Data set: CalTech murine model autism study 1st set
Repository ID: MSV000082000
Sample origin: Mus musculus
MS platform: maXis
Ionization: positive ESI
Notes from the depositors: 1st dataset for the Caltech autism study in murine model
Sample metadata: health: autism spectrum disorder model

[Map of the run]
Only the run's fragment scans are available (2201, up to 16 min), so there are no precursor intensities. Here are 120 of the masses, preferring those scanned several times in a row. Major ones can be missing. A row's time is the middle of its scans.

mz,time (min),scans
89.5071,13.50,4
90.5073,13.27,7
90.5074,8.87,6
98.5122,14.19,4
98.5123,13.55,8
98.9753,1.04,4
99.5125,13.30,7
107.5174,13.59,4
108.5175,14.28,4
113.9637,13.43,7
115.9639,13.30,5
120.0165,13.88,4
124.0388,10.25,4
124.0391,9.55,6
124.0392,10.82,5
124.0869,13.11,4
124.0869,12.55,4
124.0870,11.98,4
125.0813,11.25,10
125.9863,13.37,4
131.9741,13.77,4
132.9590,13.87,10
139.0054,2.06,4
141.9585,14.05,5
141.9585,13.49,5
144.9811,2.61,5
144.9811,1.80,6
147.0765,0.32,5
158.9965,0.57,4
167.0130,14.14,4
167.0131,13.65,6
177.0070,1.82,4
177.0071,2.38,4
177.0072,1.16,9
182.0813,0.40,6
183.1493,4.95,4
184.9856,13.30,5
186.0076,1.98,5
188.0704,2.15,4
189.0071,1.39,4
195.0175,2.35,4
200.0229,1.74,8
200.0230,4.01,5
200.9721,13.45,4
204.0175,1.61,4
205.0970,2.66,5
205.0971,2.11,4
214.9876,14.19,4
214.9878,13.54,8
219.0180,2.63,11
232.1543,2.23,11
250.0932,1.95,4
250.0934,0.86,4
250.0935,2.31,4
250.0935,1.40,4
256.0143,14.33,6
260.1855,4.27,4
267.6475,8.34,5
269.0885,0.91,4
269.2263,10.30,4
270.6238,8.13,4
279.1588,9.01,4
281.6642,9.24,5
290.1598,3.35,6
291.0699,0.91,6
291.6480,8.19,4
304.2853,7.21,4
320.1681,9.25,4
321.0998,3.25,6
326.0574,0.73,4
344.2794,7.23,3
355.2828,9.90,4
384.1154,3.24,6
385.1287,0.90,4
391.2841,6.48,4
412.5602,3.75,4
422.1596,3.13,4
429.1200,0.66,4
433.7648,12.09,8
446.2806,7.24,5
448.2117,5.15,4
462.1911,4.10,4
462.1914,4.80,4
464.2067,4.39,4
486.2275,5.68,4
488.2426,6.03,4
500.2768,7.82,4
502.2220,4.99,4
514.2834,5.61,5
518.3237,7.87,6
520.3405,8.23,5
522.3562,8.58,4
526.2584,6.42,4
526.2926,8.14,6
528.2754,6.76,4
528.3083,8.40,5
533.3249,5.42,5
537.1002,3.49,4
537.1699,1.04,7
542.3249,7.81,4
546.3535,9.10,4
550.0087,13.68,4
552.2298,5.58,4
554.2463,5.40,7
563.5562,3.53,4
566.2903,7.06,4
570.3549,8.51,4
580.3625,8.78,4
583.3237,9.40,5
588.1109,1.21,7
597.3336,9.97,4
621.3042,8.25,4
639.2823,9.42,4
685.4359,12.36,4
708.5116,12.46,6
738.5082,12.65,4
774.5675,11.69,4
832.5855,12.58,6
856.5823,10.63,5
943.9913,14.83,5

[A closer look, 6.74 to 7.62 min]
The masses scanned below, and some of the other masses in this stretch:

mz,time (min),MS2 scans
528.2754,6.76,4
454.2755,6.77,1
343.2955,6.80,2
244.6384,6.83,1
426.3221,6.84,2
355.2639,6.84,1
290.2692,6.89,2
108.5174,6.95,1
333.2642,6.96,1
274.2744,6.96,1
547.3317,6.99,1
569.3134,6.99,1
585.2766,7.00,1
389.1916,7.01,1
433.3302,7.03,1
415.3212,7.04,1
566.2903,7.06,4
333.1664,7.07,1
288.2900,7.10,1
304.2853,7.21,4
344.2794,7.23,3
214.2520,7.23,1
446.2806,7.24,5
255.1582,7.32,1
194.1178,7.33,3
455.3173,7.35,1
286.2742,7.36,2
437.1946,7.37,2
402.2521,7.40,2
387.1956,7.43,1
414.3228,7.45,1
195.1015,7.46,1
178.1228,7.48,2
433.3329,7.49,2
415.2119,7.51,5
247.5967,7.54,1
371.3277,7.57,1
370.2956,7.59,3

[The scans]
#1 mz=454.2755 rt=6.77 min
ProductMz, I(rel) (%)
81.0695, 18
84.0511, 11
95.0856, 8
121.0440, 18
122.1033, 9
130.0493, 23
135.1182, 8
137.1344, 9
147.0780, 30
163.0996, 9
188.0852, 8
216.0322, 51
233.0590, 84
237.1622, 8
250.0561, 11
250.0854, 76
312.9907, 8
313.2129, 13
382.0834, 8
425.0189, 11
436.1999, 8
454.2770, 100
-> No confident formula. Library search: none.

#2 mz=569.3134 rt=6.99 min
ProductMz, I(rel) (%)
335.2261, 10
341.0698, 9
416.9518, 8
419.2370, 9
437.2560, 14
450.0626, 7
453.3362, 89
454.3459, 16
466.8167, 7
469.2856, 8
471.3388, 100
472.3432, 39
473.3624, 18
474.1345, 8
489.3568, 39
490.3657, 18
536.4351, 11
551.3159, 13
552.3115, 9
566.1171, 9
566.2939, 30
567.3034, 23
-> Ion formula C28H50NaO8S+; adduct and structure open. This scan alone may not settle the call.

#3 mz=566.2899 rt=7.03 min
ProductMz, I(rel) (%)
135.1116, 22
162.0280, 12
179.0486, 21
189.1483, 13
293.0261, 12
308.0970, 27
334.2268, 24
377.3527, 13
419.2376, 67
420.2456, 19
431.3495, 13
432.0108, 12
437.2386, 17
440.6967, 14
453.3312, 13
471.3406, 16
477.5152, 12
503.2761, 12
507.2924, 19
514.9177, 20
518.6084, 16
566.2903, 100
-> No confident formula. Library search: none.

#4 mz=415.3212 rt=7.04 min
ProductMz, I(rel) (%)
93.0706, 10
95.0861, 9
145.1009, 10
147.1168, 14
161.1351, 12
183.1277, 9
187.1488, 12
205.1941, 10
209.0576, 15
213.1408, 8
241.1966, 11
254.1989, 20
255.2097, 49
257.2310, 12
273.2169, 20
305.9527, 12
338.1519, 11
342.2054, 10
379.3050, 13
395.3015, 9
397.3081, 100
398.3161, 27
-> Ion formula C27H43O3+; adduct and structure open. Likely class: Steroids and steroid derivatives.
Peaks:
  93.0706: C7H9+
  95.0861: C7H11+
  145.1009: C11H13+
  147.1168: C11H15+
  187.1488: C14H19+
  205.1941: C15H25+
  255.2097: C19H27+
  397.3081: C27H41O2+ (H2O lost)
  398.3161: C27H42O2+•

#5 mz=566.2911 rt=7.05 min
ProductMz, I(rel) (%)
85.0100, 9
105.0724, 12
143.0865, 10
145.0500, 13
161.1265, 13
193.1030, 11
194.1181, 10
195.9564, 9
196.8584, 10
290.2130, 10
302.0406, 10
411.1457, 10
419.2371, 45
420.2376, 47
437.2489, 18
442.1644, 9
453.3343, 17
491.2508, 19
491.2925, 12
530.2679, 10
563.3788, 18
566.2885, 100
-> Losses from the precursor: 2 H2O to 530.2679, C5H7NO3 to 437.2489. No confident formula. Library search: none.

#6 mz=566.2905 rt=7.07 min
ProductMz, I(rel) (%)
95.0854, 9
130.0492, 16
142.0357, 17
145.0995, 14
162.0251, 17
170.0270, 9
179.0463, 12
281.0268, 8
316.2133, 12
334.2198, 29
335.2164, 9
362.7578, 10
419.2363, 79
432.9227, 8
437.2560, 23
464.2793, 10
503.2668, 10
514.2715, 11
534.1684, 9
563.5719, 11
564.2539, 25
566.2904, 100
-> No confident formula. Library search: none.

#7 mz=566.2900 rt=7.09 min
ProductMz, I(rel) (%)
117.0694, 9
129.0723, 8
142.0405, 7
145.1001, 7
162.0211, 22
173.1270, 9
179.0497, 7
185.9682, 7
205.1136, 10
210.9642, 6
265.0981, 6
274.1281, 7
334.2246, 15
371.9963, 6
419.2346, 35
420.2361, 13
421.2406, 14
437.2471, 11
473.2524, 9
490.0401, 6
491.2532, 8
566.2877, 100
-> Losses from the precursor: C5H7NO3 to 437.2471. No confident formula. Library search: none.

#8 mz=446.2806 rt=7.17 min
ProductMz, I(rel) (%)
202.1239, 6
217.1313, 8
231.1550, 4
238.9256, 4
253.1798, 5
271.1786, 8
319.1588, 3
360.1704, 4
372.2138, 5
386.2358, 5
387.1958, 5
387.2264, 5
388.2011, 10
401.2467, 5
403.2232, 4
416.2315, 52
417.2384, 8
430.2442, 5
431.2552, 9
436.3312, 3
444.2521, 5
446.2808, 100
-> Likely formula C28H35N3O2 ([M+H]+, ion C28H36N3O2+). This scan alone may not settle the call.
Peaks:
  217.1313: C13H17N2O+
  271.1786: C17H23N2O+
  360.1704: C22H22N3O2+ (C6H14 lost)
  388.2011: C24H26N3O2+ (C4H10 lost)
  416.2315: C26H30N3O2+ (C2H6 lost)
  417.2384: C26H31N3O2+•
  430.2442: C27H32N3O2+ (CH4 lost)
  431.2552: C27H33N3O2+•
  446.2808: C28H36N3O2+ (precursor)

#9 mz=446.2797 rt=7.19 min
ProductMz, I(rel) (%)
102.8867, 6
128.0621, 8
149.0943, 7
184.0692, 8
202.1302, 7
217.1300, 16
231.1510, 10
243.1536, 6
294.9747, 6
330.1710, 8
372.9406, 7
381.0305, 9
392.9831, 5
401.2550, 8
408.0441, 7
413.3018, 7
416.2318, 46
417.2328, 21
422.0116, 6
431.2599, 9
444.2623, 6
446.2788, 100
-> Ion formula probably C28H36N3O2+.

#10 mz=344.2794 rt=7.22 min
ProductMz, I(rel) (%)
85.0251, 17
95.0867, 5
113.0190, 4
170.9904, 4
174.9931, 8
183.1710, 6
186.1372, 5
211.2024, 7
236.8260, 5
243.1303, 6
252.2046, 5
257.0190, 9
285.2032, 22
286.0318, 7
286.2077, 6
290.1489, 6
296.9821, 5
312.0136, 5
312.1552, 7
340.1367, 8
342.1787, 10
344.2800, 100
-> Ion formula probably C19H38NO4+.

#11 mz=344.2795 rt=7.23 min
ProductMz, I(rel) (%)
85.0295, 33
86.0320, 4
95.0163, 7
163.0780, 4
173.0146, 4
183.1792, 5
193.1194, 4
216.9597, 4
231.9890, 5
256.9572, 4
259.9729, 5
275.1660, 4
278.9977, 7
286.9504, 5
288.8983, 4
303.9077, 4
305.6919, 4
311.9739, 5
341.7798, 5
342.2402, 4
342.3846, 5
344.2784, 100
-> Ion formula probably C19H38NO4+.

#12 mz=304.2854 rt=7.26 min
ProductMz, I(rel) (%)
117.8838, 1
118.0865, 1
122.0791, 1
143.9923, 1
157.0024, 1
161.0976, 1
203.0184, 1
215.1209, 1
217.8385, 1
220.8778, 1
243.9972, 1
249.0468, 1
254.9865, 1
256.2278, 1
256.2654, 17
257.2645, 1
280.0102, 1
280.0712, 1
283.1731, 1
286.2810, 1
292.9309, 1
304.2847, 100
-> Ion formula C17H38NO3+; adduct and structure open. This scan alone may not settle the call.

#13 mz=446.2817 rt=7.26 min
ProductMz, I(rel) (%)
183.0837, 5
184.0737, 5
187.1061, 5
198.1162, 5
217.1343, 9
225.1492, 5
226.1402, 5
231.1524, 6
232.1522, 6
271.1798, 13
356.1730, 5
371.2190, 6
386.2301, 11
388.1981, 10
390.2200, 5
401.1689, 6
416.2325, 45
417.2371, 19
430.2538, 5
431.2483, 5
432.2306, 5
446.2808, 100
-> Likely formula C28H35N3O2 ([M+H]+, ion C28H36N3O2+). This scan alone may not settle the call.
Peaks:
  217.1343: C13H17N2O+
  225.1492: C16H19N+•
  271.1798: C17H23N2O+
  388.1981: C24H26N3O2+ (C4H10 lost)
  416.2325: C26H30N3O2+ (C2H6 lost)
  446.2808: C28H36N3O2+ (precursor)

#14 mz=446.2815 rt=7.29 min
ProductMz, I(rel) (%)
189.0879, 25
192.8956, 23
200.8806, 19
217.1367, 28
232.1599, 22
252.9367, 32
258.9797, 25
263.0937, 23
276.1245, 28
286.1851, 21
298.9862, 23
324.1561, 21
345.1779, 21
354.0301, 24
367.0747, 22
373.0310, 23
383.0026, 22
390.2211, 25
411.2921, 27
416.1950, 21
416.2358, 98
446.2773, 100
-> Ion formula probably C28H36N3O2+. This scan alone may not settle the call.

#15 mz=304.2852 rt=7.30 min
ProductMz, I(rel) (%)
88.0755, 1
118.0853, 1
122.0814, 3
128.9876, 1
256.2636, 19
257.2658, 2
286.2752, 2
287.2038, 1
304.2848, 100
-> Tentatively N,N-bis(2-hydroxyethyl)tridecan-1-amine oxide, CCCCCCCCCCCCC[N+]([O-])(CCO)CCO or a related isomer (C17H37NO3, [M+H]+). Likely class: Organonitrogen compounds.
Ranked candidates for C17H37NO3 [M+H]+:
  N,N-bis(2-hydroxyethyl)tridecan-1-amine oxide, CCCCCCCCCCCCC[N+]([O-])(CCO)CCO: 0.40
  not listed: 0.60
Peaks:
  88.0755: C4H10NO+
  118.0853: C5H12NO2+
  122.0814: C4H12NO3+
  256.2636: C16H34NO+ (CH4O2 lost)
  304.2848: C17H38NO3+ (precursor)

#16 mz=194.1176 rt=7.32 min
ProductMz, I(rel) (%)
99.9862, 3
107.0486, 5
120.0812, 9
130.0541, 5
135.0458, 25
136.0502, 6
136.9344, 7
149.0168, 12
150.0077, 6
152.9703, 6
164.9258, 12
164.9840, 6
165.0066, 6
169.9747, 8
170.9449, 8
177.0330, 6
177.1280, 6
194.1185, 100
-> Likely formula C11H15NO2 ([M+H]+, ion C11H16NO2+).

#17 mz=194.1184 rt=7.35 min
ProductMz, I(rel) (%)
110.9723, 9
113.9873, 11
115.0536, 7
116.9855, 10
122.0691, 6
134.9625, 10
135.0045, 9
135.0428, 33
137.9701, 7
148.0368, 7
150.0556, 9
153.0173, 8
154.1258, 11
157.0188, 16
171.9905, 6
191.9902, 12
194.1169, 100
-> Ion formula C11H16NO2+; adduct and structure open. This scan alone may not settle the call.

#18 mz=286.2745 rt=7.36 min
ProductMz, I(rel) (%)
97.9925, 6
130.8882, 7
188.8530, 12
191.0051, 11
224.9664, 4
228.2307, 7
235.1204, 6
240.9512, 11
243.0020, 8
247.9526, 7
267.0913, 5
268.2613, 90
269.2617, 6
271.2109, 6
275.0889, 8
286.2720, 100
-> Likely formula C17H35NO2 ([M+H]+, ion C17H36NO2+).
Peaks:
  228.2307: C14H30NO+ (C3H6O lost)
  268.2613: C17H34NO+ (H2O lost)
  286.2720: C17H36NO2+ (precursor)

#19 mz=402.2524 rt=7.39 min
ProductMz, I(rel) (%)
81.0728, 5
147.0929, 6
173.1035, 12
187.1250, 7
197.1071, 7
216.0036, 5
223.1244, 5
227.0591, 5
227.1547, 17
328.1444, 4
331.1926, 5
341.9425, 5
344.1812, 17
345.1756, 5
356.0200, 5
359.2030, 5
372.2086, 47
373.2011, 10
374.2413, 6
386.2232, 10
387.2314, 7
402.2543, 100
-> Ion formula probably C26H32N3O+.

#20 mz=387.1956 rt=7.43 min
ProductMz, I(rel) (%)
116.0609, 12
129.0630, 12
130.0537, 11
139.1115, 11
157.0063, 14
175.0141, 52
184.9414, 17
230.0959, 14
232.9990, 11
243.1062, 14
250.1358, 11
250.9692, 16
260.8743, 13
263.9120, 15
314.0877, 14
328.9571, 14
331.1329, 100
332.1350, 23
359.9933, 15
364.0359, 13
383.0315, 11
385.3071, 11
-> Losses from the precursor: C4H8 to 331.1329. No confident formula. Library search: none.

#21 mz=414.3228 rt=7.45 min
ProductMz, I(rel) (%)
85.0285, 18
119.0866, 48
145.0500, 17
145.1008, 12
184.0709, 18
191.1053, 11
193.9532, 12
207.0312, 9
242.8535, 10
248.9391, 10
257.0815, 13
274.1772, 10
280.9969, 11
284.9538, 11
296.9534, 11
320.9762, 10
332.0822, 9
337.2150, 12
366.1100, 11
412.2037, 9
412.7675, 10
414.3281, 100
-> No confident formula. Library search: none.

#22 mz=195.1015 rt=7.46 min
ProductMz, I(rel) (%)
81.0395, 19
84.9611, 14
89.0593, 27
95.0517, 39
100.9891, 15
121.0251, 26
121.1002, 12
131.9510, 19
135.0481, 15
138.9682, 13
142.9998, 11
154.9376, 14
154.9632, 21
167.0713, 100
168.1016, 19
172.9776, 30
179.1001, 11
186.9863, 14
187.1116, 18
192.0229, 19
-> Likely formula C11H14O3 ([M+H]+, ion C11H15O3+).

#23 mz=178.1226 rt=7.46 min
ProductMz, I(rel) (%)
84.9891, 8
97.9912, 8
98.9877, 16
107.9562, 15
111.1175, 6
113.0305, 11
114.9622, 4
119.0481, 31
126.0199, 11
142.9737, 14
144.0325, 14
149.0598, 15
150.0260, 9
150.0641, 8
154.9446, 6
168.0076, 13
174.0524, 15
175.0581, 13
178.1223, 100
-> Ion formula probably C11H16NO+.

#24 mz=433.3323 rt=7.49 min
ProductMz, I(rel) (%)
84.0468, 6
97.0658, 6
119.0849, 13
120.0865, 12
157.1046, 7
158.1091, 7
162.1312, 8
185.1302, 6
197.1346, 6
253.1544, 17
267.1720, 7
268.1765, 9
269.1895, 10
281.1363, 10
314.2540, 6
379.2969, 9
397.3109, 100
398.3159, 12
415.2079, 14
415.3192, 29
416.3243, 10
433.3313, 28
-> Ion formula C27H45O4+; adduct and structure open.
Peaks:
  119.0849: C9H11+
  379.2969: C27H39O+ (3 H2O lost)
  397.3109: C27H41O2+ (2 H2O lost)
  415.3192: C27H43O3+ (H2O lost)
  433.3313: C27H45O4+ (precursor)

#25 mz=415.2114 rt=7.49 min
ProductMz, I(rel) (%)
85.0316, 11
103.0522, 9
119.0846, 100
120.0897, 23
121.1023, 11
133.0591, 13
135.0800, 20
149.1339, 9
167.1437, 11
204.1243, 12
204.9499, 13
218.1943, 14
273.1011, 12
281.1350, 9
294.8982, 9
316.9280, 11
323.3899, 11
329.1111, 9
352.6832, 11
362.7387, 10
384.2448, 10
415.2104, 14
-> Likely formula C24H30O6 ([M+H]+, ion C24H31O6+).

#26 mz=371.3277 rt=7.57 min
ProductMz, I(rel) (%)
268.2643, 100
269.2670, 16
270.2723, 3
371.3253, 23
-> Ion formula probably C21H43N2O3+. This scan alone may not settle the call.
Peaks:
  268.2643: C17H34NO+
  371.3253: C21H43N2O3+ (precursor)

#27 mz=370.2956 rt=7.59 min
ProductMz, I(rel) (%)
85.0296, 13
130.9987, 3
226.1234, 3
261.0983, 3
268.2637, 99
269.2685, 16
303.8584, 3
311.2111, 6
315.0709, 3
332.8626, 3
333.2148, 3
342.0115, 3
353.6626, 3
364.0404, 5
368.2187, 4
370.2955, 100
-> Ion formula probably C21H40NO4+.
Peaks:
  268.2637: C17H34NO+
  370.2955: C21H40NO4+ (precursor)

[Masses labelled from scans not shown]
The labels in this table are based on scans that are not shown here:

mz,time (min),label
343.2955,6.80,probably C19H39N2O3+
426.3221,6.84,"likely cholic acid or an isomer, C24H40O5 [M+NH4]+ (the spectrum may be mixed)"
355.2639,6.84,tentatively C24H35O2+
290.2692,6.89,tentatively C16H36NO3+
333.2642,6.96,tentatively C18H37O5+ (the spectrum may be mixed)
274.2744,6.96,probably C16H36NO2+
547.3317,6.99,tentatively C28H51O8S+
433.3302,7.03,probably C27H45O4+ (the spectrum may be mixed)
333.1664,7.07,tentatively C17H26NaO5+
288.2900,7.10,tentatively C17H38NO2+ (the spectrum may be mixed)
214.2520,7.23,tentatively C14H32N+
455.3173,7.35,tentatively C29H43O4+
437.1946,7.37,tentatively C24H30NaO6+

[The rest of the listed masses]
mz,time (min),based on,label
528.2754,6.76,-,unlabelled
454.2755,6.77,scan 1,unlabelled
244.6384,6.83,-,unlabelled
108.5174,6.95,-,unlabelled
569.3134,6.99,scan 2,probably C28H50NaO8S+
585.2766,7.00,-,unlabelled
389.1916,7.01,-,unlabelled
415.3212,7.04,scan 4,C27H43O3+
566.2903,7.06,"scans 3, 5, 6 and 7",unlabelled
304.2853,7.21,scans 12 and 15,"tentatively N,N-bis(2-hydroxyethyl)tridecan-1-amine oxide or an isomer, C17H37NO3 [M+H]+, usually a lab contaminant"
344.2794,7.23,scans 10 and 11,tentatively C19H38NO4+
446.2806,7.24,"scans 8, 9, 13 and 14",probably C28H35N3O2 [M+H]+
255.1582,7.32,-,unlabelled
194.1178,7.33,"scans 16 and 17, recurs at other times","probably C11H15NO2 [M+H]+ (perhaps background, or a peak's tail)"
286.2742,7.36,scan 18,probably C17H35NO2 [M+H]+
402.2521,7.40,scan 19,tentatively C26H32N3O+
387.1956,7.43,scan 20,unlabelled
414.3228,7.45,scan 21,unlabelled
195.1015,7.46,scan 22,probably C11H14O3 [M+H]+
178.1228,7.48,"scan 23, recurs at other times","tentatively C11H16NO+ (perhaps background, or a peak's tail)"
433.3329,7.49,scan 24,C27H45O4+
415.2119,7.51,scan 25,probably C24H30O6 [M+H]+
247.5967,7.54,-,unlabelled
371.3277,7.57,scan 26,tentatively C21H43N2O3+
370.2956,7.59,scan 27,tentatively C21H40NO4+